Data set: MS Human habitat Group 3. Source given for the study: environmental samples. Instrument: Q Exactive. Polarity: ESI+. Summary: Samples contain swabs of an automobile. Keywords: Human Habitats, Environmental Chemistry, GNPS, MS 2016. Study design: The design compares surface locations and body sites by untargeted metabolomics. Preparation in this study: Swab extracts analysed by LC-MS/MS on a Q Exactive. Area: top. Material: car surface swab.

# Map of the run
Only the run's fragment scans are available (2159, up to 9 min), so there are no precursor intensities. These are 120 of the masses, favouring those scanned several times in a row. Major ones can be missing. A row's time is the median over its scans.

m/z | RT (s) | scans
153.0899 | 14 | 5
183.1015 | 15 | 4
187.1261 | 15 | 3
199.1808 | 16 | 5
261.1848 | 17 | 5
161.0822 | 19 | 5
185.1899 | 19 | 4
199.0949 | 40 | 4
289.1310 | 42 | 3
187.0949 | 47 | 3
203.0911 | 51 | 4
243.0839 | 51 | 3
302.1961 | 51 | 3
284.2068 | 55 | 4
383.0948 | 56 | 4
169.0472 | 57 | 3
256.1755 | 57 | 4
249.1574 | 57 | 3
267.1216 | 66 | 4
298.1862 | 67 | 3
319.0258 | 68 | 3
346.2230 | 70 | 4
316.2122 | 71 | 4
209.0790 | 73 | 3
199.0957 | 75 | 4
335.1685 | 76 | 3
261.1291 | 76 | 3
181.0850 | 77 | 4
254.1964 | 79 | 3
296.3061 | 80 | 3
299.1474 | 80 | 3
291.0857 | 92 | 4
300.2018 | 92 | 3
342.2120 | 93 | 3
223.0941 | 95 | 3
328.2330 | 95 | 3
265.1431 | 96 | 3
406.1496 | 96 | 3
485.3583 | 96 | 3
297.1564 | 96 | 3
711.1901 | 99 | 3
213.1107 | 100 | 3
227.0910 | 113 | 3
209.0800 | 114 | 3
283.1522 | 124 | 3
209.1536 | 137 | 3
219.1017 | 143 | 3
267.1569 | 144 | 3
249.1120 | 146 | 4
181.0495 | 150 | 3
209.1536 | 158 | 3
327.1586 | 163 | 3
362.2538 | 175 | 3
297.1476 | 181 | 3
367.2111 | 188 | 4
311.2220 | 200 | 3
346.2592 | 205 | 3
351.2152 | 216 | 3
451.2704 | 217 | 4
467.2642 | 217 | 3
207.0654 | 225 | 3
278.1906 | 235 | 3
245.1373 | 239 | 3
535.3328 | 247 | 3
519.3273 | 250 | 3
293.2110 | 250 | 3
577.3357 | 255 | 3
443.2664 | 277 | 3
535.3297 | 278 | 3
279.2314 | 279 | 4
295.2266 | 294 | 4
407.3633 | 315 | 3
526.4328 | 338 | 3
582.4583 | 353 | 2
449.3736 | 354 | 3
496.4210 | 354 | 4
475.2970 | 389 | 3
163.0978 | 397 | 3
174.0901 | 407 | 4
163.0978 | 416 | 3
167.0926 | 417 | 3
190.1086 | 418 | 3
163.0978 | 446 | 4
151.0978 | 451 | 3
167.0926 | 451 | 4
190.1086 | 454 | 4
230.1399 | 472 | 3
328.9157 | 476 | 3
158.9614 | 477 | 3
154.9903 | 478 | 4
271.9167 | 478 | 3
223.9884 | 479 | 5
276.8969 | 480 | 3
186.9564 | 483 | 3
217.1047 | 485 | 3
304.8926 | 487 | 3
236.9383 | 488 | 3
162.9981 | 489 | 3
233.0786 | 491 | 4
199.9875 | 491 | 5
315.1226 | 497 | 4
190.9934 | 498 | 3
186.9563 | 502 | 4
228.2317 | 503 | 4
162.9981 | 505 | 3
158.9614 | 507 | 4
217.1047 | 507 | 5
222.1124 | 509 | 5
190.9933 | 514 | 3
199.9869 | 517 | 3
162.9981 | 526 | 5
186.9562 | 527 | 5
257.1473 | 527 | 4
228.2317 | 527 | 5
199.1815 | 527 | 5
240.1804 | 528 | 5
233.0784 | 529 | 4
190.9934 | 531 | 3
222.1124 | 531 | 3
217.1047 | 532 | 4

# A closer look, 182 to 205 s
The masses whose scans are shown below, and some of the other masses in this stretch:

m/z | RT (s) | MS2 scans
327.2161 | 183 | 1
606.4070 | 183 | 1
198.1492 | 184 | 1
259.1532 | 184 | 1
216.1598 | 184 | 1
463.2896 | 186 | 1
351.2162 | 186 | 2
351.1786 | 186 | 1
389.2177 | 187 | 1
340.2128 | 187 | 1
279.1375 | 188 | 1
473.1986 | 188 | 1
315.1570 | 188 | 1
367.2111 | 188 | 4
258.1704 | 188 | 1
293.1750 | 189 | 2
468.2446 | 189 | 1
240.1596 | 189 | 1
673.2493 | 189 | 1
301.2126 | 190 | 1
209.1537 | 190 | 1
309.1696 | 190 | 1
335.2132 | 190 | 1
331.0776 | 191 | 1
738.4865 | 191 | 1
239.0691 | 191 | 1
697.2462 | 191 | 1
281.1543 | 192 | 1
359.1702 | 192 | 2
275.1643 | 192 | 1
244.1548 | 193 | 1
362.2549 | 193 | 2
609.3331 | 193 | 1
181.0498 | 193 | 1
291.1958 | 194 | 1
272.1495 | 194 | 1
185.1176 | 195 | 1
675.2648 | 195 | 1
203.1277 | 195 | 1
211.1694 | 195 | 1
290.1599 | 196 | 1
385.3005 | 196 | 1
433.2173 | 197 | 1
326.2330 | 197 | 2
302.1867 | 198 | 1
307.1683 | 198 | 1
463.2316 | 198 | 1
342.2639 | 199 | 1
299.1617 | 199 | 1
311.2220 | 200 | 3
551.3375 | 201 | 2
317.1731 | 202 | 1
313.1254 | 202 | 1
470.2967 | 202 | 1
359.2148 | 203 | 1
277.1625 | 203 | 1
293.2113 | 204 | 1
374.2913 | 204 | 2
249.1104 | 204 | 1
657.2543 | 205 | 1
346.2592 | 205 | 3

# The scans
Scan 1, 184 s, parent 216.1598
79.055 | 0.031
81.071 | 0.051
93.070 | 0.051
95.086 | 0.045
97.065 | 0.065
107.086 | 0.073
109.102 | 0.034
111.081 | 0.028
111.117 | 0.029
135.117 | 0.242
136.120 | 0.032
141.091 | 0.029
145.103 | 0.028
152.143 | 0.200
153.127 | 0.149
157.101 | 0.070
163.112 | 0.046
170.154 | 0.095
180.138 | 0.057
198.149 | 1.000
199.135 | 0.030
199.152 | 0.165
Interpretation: C11H22NO3+; most likely C11H21NO3 as [M+H]+. No structure assigned.
Candidates for C11H21NO3 [M+H]+, with the chance of each: 11-amino-11-oxoundecanoic acid, NC(=O)CCCCCCCCCC(=O)O (in silico) (0.19); 11-amino-2-oxoundecanoic acid, NCCCCCCCCCC(=O)C(=O)O (0.03); other (0.78)
Assigned peaks: m/z 198.149 C11H20NO2+; m/z 180.138 C11H18NO+; m/z 170.154 C10H20NO+; m/z 163.112 C11H15O+; m/z 153.127 C10H17O+; m/z 152.143 C10H18N+; m/z 135.117 C10H15+; m/z 107.086 C8H11+; m/z 97.065 C6H9O+; m/z 95.086 C7H11+; m/z 93.070 C7H9+; m/z 81.071 C6H9+

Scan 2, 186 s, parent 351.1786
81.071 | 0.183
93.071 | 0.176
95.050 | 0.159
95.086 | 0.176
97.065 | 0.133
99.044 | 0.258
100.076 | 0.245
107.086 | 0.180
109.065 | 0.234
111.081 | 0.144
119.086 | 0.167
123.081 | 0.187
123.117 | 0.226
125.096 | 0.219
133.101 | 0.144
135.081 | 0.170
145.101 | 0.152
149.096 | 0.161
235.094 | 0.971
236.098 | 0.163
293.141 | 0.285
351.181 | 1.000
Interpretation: Low-mass fragments fit 149.096 C10H13O+, 145.101 C11H13+, 125.096 C8H13O+, 123.117 C9H15+, 119.086 C9H11+, 111.081 C7H11O+, 109.065 C7H9O+, 107.086 C8H11+, 100.076 C5H10NO+, 99.044 C5H7O2+, 97.065 C6H9O+, 95.086 C7H11+, 95.050 C6H7O+, 93.071 C7H9+, 81.071 C6H9+. No formula scored well. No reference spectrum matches.

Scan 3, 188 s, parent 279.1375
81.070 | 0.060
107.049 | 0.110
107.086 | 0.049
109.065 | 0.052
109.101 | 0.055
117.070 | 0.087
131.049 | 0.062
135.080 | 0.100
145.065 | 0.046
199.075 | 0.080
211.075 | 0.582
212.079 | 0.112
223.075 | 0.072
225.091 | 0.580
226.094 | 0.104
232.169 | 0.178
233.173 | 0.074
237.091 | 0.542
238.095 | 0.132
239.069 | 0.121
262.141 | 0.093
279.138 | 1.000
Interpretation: Composition C19H19O2+; not identified further.
Assigned peaks: m/z 279.138 C19H19O2+ (precursor); m/z 237.091 C16H13O2+; m/z 225.091 C15H13O2+; m/z 223.075 C15H11O2+; m/z 211.075 C14H11O2+; m/z 199.075 C13H11O2+; m/z 145.065 C10H9O+; m/z 131.049 C9H7O+; m/z 117.070 C9H9+; m/z 109.101 C8H13+; m/z 109.065 C7H9O+; m/z 107.086 C8H11+; m/z 107.049 C7H7O+; m/z 81.070 C6H9+

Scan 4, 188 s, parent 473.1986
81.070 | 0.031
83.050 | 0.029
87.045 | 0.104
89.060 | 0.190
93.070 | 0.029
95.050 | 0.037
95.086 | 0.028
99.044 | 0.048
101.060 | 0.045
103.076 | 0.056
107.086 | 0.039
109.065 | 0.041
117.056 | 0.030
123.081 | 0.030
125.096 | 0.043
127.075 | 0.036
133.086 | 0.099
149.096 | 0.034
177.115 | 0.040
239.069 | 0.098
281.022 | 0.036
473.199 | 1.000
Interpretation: C20H34NaO11+; most likely C20H34O11 as [M+Na]+. No structure assigned. This ion alone may not settle the call.
Assigned peaks: m/z 473.199 C20H34NaO11+ (precursor); m/z 149.096 C10H13O+; m/z 127.075 C7H11O2+; m/z 125.096 C8H13O+; m/z 109.065 C7H9O+; m/z 107.086 C8H11+; m/z 103.076 C5H11O2+; m/z 101.060 C5H9O2+; m/z 99.044 C5H7O2+; m/z 95.086 C7H11+; m/z 95.050 C6H7O+; m/z 93.070 C7H9+; m/z 89.060 C4H9O2+; m/z 87.045 C4H7O2+; m/z 83.050 C5H7O+; m/z 81.070 C6H9+

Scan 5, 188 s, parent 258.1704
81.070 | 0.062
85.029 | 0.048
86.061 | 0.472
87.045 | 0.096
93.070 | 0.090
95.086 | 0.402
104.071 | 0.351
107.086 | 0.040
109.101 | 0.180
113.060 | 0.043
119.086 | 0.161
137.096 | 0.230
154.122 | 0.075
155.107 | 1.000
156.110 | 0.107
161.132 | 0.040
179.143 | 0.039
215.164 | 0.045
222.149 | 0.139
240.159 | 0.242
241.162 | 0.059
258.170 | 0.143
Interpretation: C13H24NO4+; most likely C13H23NO4 as [M+H]+. No structure assigned.
Assigned peaks: m/z 258.170 C13H24NO4+ (precursor); m/z 240.159 C13H22NO3+; m/z 222.149 C13H20NO2+; m/z 215.164 C12H23O3+; m/z 155.107 C9H15O2+; m/z 154.122 C9H16NO+; m/z 137.096 C9H13O+; m/z 119.086 C9H11+; m/z 113.060 C6H9O2+; m/z 109.101 C8H13+; m/z 107.086 C8H11+; m/z 104.071 C4H10NO2+; m/z 95.086 C7H11+; m/z 93.070 C7H9+; m/z 87.045 C4H7O2+; m/z 86.061 C4H8NO+; m/z 85.029 C4H5O2+; m/z 81.070 C6H9+

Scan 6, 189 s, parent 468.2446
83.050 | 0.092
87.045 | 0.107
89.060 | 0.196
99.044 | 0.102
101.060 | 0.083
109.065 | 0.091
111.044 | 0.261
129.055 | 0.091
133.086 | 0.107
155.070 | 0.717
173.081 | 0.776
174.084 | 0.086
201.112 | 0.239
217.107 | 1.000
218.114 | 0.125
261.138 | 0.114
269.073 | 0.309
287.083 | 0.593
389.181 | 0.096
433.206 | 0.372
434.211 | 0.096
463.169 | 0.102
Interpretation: Comes out with scan 4, and the two masses fit one molecule, C20H34O11, as [M+Na]+ there and [M+NH4]+ here. So this ion is probably C20H38NO11+.
Candidates for C20H34O11 [M+NH4]+, with the chance of each: O=C(O)CCCCC(=O)OCCOCCOCCOCCOC(=O)CCCCC(=O)O (0.07); O=C(CCCCC(=O)OCCOCCOC(=O)CCCCC(=O)OCCO)OCCO (in silico) (0.05); other (0.88)
Assigned peaks: m/z 433.206 C20H33O10+; m/z 389.181 C18H29O9+; m/z 217.107 C10H17O5+; m/z 201.112 C10H17O4+; m/z 173.081 C8H13O4+; m/z 155.070 C8H11O3+; m/z 129.055 C6H9O3+; m/z 111.044 C6H7O2+; m/z 109.065 C7H9O+; m/z 101.060 C5H9O2+; m/z 99.044 C5H7O2+; m/z 89.060 C4H9O2+; m/z 87.045 C4H7O2+; m/z 83.050 C5H7O+

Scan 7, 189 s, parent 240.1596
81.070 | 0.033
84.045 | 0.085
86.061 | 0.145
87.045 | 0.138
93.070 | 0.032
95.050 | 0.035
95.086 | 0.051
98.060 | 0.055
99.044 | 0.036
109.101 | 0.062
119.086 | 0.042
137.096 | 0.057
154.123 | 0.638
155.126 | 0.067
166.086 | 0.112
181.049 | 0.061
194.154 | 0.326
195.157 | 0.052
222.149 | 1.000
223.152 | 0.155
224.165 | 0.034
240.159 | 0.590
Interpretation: Comes out with scan 5, and the two masses fit one molecule, C13H23NO4, as [M+H]+ there and [M+H-H2O]+ here. So this ion is probably C13H22NO3+.
Assigned peaks: m/z 240.159 C13H22NO3+ (precursor); m/z 222.149 C13H20NO2+; m/z 194.154 C12H20NO+; m/z 166.086 C9H12NO2+; m/z 154.123 C9H16NO+; m/z 137.096 C9H13O+; m/z 119.086 C9H11+; m/z 109.101 C8H13+; m/z 98.060 C5H8NO+; m/z 95.086 C7H11+; m/z 87.045 C4H7O2+; m/z 86.061 C4H8NO+; m/z 84.045 C4H6NO+

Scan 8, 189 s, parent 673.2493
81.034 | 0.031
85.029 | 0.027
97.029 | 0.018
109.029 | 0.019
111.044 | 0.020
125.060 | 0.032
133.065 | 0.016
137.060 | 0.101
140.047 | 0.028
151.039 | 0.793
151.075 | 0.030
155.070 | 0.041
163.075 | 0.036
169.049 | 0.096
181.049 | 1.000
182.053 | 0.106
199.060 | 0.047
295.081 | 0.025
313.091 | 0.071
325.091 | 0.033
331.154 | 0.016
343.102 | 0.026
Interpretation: Composition C34H41O14+; not identified further.
Assigned peaks: m/z 313.091 C14H17O8+; m/z 199.060 C9H11O5+; m/z 181.049 C9H9O4+; m/z 169.049 C8H9O4+; m/z 155.070 C8H11O3+; m/z 151.039 C8H7O3+; m/z 137.060 C8H9O2+

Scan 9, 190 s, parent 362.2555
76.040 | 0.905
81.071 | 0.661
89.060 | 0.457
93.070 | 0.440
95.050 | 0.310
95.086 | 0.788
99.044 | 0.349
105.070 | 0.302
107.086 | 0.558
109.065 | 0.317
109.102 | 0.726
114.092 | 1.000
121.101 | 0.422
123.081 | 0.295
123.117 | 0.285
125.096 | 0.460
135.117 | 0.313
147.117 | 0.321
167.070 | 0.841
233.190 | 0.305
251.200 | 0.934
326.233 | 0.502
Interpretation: Low-mass fragments fit 147.117 C11H15+, 135.117 C10H15+, 125.096 C8H13O+, 123.117 C9H15+, 121.101 C9H13+, 114.092 C6H12NO+, 109.102 C8H13+, 109.065 C7H9O+, 107.086 C8H11+, 105.070 C8H9+, 99.044 C5H7O2+, 95.086 C7H11+, 95.050 C6H7O+, 93.070 C7H9+, 89.060 C4H9O2+, 81.071 C6H9+, 76.040 C2H6NO2+. No formula scored well. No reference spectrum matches.

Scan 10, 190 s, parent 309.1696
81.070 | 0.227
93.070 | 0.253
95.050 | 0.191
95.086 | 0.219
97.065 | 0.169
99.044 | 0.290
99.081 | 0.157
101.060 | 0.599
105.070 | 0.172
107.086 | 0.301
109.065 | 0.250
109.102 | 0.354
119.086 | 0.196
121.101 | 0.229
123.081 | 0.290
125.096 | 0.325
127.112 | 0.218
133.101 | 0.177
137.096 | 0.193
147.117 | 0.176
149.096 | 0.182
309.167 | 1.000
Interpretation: Mass differences fit C6H10O5 to 147.117. Tentative formulas, best first: C17H25O5+, score 0.88. Under C17H25O5+: fragment formulas: 149.096 C10H13O+, 147.117 C11H15+, 137.096 C9H13O+, 127.112 C8H15O+, 125.096 C8H13O+, 121.101 C9H13+, 119.086 C9H11+, 109.102 C8H13+, 109.065 C7H9O+, 107.086 C8H11+, 105.070 C8H9+, 101.060 C5H9O2+, 99.081 C6H11O+, 99.044 C5H7O2+, 97.065 C6H9O+, 95.086 C7H11+, 95.050 C6H7O+, 93.070 C7H9+, 81.070 C6H9+. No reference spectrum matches.

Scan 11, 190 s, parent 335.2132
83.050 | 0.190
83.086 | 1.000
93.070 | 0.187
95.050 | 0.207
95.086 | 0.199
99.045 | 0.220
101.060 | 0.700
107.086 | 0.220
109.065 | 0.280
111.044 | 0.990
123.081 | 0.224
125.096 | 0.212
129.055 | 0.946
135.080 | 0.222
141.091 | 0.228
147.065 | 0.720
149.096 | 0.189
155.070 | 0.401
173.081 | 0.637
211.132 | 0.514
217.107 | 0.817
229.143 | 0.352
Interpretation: Low-mass fragments fit 149.096 C10H13O+, 129.055 C6H9O3+, 125.096 C8H13O+, 111.044 C6H7O2+, 109.065 C7H9O+, 107.086 C8H11+, 101.060 C5H9O2+, 99.045 C5H7O2+, 95.086 C7H11+, 95.050 C6H7O+, 93.070 C7H9+, 83.086 C6H11+, 83.050 C5H7O+. No formula scored well. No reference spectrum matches.

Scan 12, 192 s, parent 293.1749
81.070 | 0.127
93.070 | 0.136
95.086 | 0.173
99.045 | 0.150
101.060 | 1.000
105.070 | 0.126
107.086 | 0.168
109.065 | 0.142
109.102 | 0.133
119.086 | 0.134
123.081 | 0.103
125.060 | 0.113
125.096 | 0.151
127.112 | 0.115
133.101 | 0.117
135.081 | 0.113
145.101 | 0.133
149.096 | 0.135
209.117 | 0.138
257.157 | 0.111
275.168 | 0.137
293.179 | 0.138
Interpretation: Composition C17H25O4+; not identified further. This scan alone may not settle the call.
Assigned peaks: m/z 293.179 C17H25O4+ (precursor); m/z 209.117 C12H17O3+; m/z 149.096 C10H13O+; m/z 145.101 C11H13+; m/z 127.112 C8H15O+; m/z 125.096 C8H13O+; m/z 125.060 C7H9O2+; m/z 119.086 C9H11+; m/z 109.102 C8H13+; m/z 109.065 C7H9O+; m/z 107.086 C8H11+; m/z 105.070 C8H9+; m/z 101.060 C5H9O2+; m/z 99.045 C5H7O2+; m/z 95.086 C7H11+; m/z 93.070 C7H9+; m/z 81.070 C6H9+

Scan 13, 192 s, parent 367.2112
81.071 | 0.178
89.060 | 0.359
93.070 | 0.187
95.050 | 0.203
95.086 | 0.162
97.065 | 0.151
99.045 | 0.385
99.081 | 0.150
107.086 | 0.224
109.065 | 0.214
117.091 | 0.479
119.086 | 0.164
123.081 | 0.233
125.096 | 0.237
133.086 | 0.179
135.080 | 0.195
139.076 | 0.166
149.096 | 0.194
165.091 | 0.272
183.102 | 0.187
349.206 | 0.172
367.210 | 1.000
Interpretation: Tentative formulas, best first: C20H31O6+, score 0.83. Under C20H31O6+: assigned ions: 183.102 C10H15O3+, 165.091 C10H13O2+, 149.096 C10H13O+, 139.076 C8H11O2+, 125.096 C8H13O+, 119.086 C9H11+, 117.091 C6H13O2+, 109.065 C7H9O+, 107.086 C8H11+, 99.081 C6H11O+, 99.045 C5H7O2+, 97.065 C6H9O+, 95.086 C7H11+, 95.050 C6H7O+, 93.070 C7H9+, 89.060 C4H9O2+, 81.071 C6H9+. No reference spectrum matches.

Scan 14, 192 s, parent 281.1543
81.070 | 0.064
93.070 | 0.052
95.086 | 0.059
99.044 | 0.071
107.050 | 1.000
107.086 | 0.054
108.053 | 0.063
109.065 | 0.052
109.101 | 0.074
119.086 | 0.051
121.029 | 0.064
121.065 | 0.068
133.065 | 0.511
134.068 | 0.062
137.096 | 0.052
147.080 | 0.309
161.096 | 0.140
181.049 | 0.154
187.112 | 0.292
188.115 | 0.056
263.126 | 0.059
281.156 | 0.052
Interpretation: Composition C19H21O2+; not identified further.
Assigned peaks: m/z 281.156 C19H21O2+ (precursor); m/z 187.112 C13H15O+; m/z 161.096 C11H13O+; m/z 147.080 C10H11O+; m/z 137.096 C9H13O+; m/z 133.065 C9H9O+; m/z 121.065 C8H9O+; m/z 121.029 C7H5O2+; m/z 119.086 C9H11+; m/z 109.101 C8H13+; m/z 109.065 C7H9O+; m/z 107.086 C8H11+; m/z 107.050 C7H7O+; m/z 99.044 C5H7O2+; m/z 95.086 C7H11+; m/z 93.070 C7H9+; m/z 81.070 C6H9+

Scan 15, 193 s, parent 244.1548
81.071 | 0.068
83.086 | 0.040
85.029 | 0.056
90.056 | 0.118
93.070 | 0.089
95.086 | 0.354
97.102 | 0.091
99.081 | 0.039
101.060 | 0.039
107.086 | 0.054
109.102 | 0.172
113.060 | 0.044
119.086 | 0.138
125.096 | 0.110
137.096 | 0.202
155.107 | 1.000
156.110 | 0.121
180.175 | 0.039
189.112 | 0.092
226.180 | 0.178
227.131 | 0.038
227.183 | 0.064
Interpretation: Composition C12H22NO4+; not identified further.
Assigned peaks: m/z 189.112 C9H17O4+; m/z 155.107 C9H15O2+; m/z 137.096 C9H13O+; m/z 125.096 C8H13O+; m/z 119.086 C9H11+; m/z 113.060 C6H9O2+; m/z 109.102 C8H13+; m/z 107.086 C8H11+; m/z 97.102 C7H13+; m/z 95.086 C7H11+; m/z 93.070 C7H9+; m/z 90.056 C3H8NO2+; m/z 85.029 C4H5O2+; m/z 83.086 C6H11+; m/z 81.071 C6H9+

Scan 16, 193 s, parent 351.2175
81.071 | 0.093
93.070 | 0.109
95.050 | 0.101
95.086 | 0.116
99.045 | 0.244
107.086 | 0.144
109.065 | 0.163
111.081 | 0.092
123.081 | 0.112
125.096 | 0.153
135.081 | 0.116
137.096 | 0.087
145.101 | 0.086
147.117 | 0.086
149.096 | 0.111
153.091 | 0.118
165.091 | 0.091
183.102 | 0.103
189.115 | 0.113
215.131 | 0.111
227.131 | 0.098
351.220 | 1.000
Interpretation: Low-mass fragments fit 149.096 C10H13O+, 147.117 C11H15+, 145.101 C11H13+, 137.096 C9H13O+, 125.096 C8H13O+, 111.081 C7H11O+, 109.065 C7H9O+, 107.086 C8H11+, 99.045 C5H7O2+, 95.086 C7H11+, 95.050 C6H7O+, 93.070 C7H9+, 81.071 C6H9+. Tentative formulas, best first: C20H31O5+, score 0.14. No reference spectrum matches. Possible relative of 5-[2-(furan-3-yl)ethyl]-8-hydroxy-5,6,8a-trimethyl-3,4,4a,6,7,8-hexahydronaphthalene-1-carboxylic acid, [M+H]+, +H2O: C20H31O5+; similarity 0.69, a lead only.

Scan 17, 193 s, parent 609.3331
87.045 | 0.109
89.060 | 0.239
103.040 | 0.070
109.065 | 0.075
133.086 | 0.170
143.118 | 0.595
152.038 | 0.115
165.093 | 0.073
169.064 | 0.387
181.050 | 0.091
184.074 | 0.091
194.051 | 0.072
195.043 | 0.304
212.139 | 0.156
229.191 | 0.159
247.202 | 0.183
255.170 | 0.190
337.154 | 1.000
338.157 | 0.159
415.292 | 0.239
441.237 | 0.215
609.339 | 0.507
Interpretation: Low-mass fragments fit 143.118 C7H15N2O+, 109.065 C7H9O+, 89.060 C4H9O2+, 87.045 C4H7O2+. No formula scored well. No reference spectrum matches.

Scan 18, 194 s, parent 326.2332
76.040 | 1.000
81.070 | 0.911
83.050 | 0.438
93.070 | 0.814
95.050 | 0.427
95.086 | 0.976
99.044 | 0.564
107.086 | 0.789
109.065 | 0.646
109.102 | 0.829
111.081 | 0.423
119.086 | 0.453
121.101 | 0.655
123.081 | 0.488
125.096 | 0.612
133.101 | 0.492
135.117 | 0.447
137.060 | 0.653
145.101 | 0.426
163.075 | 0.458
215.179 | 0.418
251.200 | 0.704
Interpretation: Tentative formulas, best first: C18H32NO4+, score 0.67. Under C18H32NO4+: peaks explained: 251.200 C16H27O2+, 215.179 C16H23+, 163.075 C10H11O2+, 145.101 C11H13+, 137.060 C8H9O2+, 135.117 C10H15+, 125.096 C8H13O+, 121.101 C9H13+, 119.086 C9H11+, 111.081 C7H11O+, 109.102 C8H13+, 109.065 C7H9O+, 107.086 C8H11+, 99.044 C5H7O2+, 95.086 C7H11+, 95.050 C6H7O+, 93.070 C7H9+, 83.050 C5H7O+, 81.070 C6H9+, 76.040 C2H6NO2+. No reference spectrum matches.

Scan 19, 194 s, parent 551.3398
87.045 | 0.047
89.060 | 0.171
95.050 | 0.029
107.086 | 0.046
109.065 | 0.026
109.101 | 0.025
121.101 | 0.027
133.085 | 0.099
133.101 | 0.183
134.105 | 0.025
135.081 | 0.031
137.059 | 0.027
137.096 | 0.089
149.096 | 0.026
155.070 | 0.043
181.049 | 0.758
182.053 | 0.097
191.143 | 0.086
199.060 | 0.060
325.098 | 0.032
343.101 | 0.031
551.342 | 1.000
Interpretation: Low-mass fragments fit 155.070 C8H11O3+, 137.096 C9H13O+, 107.086 C8H11+, 89.060 C4H9O2+, 87.045 C4H7O2+. No formula scored well. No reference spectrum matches.

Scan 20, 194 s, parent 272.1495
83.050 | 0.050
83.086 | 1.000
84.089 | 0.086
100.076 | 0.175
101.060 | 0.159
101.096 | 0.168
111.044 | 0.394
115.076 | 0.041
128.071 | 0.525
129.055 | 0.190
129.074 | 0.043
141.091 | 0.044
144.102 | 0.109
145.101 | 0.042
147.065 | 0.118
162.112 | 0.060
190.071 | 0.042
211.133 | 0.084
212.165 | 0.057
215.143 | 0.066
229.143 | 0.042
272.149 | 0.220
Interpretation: Tentative composition C13H22NO5+.
Assigned peaks: m/z 272.149 C13H22NO5+ (precursor); m/z 211.133 C12H19O3+; m/z 190.071 C7H12NO5+; m/z 162.112 C7H16NO3+; m/z 147.065 C6H11O4+; m/z 145.101 C11H13+; m/z 144.102 C7H14NO2+; m/z 141.091 C8H13O2+; m/z 129.055 C6H9O3+; m/z 128.071 C6H10NO2+; m/z 115.076 C6H11O2+; m/z 111.044 C6H7O2+; m/z 101.096 C6H13O+; m/z 101.060 C5H9O2+; m/z 100.076 C5H10NO+; m/z 83.086 C6H11+; m/z 83.050 C5H7O+

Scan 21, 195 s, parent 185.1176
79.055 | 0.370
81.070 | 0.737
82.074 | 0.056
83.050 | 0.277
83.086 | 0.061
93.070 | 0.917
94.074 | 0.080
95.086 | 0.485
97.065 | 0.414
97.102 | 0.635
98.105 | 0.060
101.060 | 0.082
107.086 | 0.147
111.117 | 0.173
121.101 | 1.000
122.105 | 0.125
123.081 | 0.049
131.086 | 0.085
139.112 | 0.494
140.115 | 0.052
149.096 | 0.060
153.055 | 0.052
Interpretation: Composition C10H17O3+; not identified further.
Assigned peaks: m/z 149.096 C10H13O+; m/z 139.112 C9H15O+; m/z 131.086 C10H11+; m/z 121.101 C9H13+; m/z 111.117 C8H15+; m/z 107.086 C8H11+; m/z 101.060 C5H9O2+; m/z 97.102 C7H13+; m/z 97.065 C6H9O+; m/z 95.086 C7H11+; m/z 93.070 C7H9+; m/z 83.086 C6H11+; m/z 83.050 C5H7O+; m/z 81.070 C6H9+; m/z 79.055 C6H7+

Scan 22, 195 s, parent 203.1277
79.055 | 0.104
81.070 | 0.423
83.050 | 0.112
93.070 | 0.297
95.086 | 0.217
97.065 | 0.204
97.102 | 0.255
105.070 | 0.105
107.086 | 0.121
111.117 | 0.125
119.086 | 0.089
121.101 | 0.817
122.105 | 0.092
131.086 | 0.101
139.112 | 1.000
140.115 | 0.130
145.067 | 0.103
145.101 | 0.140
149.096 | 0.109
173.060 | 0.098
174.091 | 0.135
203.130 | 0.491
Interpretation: C10H19O4+; most likely C10H18O4 as [M+H]+. No structure assigned.
Candidates for C10H18O4 [M+H]+, with the chance of each: Sebacic acid, O=C(O)CCCCCCCCC(=O)O (0.39); other (0.61)
Assigned peaks: m/z 203.130 C10H19O4+ (precursor); m/z 149.096 C10H13O+; m/z 139.112 C9H15O+; m/z 131.086 C10H11+; m/z 121.101 C9H13+; m/z 119.086 C9H11+; m/z 111.117 C8H15+; m/z 107.086 C8H11+; m/z 105.070 C8H9+; m/z 97.102 C7H13+; m/z 97.065 C6H9O+; m/z 95.086 C7H11+; m/z 93.070 C7H9+; m/z 83.050 C5H7O+; m/z 81.070 C6H9+; m/z 79.055 C6H7+

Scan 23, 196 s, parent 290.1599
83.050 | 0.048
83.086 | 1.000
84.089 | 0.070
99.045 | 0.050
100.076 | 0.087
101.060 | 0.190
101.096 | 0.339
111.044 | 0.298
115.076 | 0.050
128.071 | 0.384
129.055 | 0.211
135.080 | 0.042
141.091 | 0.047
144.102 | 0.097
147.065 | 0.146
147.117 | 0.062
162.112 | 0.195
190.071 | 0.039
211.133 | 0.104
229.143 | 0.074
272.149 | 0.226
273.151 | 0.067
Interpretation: C13H24NO6+; most likely C13H23NO6 as [M+H]+. No structure assigned.
Assigned peaks: m/z 272.149 C13H22NO5+; m/z 229.143 C12H21O4+; m/z 211.133 C12H19O3+; m/z 162.112 C7H16NO3+; m/z 147.117 C11H15+; m/z 147.065 C6H11O4+; m/z 144.102 C7H14NO2+; m/z 141.091 C8H13O2+; m/z 129.055 C6H9O3+; m/z 128.071 C6H10NO2+; m/z 115.076 C6H11O2+; m/z 111.044 C6H7O2+; m/z 101.096 C6H13O+; m/z 101.060 C5H9O2+; m/z 100.076 C5H10NO+; m/z 99.045 C5H7O2+; m/z 83.086 C6H11+; m/z 83.050 C5H7O+

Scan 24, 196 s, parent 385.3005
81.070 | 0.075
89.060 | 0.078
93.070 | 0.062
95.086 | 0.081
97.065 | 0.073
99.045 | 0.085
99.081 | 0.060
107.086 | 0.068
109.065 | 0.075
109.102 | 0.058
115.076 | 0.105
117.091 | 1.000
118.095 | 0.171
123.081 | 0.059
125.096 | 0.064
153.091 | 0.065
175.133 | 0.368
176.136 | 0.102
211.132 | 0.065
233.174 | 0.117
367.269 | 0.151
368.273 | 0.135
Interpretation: Low-mass fragments fit 125.096 C8H13O+, 117.091 C6H13O2+, 115.076 C6H11O2+, 109.102 C8H13+, 109.065 C7H9O+, 107.086 C8H11+, 99.081 C6H11O+, 99.045 C5H7O2+, 97.065 C6H9O+, 95.086 C7H11+, 93.070 C7H9+, 89.060 C4H9O2+, 81.070 C6H9+. No formula scored well. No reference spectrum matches.

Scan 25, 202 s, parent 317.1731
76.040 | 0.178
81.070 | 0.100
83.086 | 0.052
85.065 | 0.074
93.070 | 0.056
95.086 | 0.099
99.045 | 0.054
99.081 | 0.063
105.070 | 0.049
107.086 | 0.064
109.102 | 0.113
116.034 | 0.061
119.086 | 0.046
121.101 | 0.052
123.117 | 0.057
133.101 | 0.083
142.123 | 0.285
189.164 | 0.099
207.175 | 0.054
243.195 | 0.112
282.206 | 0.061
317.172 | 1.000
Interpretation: C17H26NaO4+; most likely C17H26O4 as [M+Na]+. No structure assigned. This ion alone may not settle the call.
Assigned peaks: m/z 317.172 C17H26NaO4+ (precursor); m/z 207.175 C14H23O+; m/z 189.164 C14H21+; m/z 123.117 C9H15+; m/z 121.101 C9H13+; m/z 119.086 C9H11+; m/z 109.102 C8H13+; m/z 107.086 C8H11+; m/z 105.070 C8H9+; m/z 99.081 C6H11O+; m/z 99.045 C5H7O2+; m/z 95.086 C7H11+; m/z 93.070 C7H9+; m/z 85.065 C5H9O+; m/z 83.086 C6H11+; m/z 81.070 C6H9+

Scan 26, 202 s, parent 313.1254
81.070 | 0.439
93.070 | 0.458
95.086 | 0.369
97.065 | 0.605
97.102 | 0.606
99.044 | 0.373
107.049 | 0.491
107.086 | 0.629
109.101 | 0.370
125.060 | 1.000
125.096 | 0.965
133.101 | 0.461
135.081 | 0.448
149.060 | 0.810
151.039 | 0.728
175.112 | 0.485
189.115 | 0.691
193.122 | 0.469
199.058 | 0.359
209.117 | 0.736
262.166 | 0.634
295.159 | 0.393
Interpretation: Low-mass fragments fit 125.096 C8H13O+, 125.060 C7H9O2+, 109.101 C8H13+, 107.086 C8H11+, 107.049 C7H7O+, 99.044 C5H7O2+, 97.102 C7H13+, 97.065 C6H9O+, 95.086 C7H11+, 93.070 C7H9+, 81.070 C6H9+. Tentative formulas, best first: C19H21O2S+, score 0.24; C13H22NaO7+, score 0.21. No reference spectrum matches.

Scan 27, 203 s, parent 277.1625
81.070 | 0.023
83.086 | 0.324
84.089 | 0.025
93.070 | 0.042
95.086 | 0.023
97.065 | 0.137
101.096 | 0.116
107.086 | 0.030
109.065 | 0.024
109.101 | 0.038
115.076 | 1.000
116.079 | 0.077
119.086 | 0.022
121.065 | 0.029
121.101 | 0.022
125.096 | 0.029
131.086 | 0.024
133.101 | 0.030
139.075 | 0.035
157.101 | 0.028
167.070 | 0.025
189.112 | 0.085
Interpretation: Low-mass fragments fit 101.096 C6H13O+, 97.065 C6H9O+, 83.086 C6H11+. No formula scored well. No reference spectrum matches.

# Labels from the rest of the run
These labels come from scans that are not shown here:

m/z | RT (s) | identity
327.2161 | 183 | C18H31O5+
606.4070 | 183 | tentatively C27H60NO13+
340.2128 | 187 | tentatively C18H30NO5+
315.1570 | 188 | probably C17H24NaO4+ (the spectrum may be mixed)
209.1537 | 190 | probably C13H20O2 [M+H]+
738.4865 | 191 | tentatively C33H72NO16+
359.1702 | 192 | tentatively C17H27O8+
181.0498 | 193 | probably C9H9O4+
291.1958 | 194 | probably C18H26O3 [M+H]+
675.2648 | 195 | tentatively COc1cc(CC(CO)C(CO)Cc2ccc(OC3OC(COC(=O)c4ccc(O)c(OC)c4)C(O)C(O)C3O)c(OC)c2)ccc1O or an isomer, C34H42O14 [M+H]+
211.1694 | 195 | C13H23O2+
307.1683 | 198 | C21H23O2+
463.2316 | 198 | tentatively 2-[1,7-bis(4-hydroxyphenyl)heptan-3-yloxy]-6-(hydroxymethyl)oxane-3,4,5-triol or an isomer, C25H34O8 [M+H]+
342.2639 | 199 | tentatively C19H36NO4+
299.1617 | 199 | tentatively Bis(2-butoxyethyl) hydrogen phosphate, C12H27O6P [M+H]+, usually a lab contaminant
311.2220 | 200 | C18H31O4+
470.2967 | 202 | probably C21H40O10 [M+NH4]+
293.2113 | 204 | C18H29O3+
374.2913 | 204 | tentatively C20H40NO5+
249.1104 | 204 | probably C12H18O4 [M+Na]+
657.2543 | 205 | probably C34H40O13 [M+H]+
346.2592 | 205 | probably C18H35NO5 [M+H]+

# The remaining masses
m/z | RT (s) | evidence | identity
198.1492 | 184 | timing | probably [M+H-H2O]+ of the molecule that gives 216.1598 (C11H21NO3)
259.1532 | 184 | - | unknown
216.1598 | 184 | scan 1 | probably C11H21NO3 [M+H]+
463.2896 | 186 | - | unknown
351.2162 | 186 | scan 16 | unknown
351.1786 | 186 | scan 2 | unknown
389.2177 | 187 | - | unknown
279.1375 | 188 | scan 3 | C19H19O2+
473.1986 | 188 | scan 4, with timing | probably [M+Na]+ of the molecule that gives 468.2446 (C20H34O11)
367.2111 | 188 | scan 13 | unknown
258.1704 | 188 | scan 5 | probably C13H23NO4 [M+H]+
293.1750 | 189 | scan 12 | probably C17H25O4+
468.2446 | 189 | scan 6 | probably C20H34O11 [M+NH4]+
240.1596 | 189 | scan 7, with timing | probably [M+H-H2O]+ of the molecule that gives 258.1704 (C13H23NO4)
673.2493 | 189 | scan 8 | C34H41O14+
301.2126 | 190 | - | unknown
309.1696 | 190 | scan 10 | unknown
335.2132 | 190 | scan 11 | unknown
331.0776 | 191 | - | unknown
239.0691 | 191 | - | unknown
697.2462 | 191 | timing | probably [M+Na]+ of the molecule that gives 675.2648 (C34H42O14)
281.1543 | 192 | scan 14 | C19H21O2+
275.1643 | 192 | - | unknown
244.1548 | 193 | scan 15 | C12H22NO4+
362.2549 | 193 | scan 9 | unknown
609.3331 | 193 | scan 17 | unknown
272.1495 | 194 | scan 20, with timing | probably [M+H-H2O]+ of the molecule that gives 290.1599 (C13H23NO6)
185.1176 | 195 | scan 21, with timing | probably [M+H-H2O]+ of the molecule that gives 203.1277 (C10H18O4)
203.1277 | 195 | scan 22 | probably C10H18O4 [M+H]+
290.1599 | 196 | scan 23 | probably C13H23NO6 [M+H]+
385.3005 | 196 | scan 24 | unknown
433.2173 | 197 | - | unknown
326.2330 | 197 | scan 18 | unknown
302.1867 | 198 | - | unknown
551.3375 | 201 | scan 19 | unknown
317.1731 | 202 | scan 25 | probably C17H26O4 [M+Na]+
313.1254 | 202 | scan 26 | unknown
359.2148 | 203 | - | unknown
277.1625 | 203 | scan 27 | unknown

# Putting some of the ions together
- At 184 s, 2 masses probably come from one molecule, C11H21NO3: 216.1598 [M+H]+ and 198.1492 [M+H-H2O]+.
- At 188 s, 2 masses probably come from one molecule, C13H23NO4: 258.1704 [M+H]+ and 240.1596 [M+H-H2O]+.
- At 189 s, 2 masses probably come from one molecule, C20H34O11: 468.2446 [M+NH4]+ and 473.1986 [M+Na]+.
- At 195 s, 2 masses probably come from one molecule, tentatively COc1cc(CC(CO)C(CO)Cc2ccc(OC3OC(COC(=O)c4ccc(O)c(OC)c4)C(O)C(O)C3O)c(OC)c2)ccc1O or an isomer (C34H42O14): 675.2648 [M+H]+ and 697.2462 [M+Na]+.
- At 195 s, 2 masses probably come from one molecule, C10H18O4: 203.1277 [M+H]+ and 185.1176 [M+H-H2O]+.
- At 196 s, 2 masses probably come from one molecule, C13H23NO6: 290.1599 [M+H]+ and 272.1495 [M+H-H2O]+.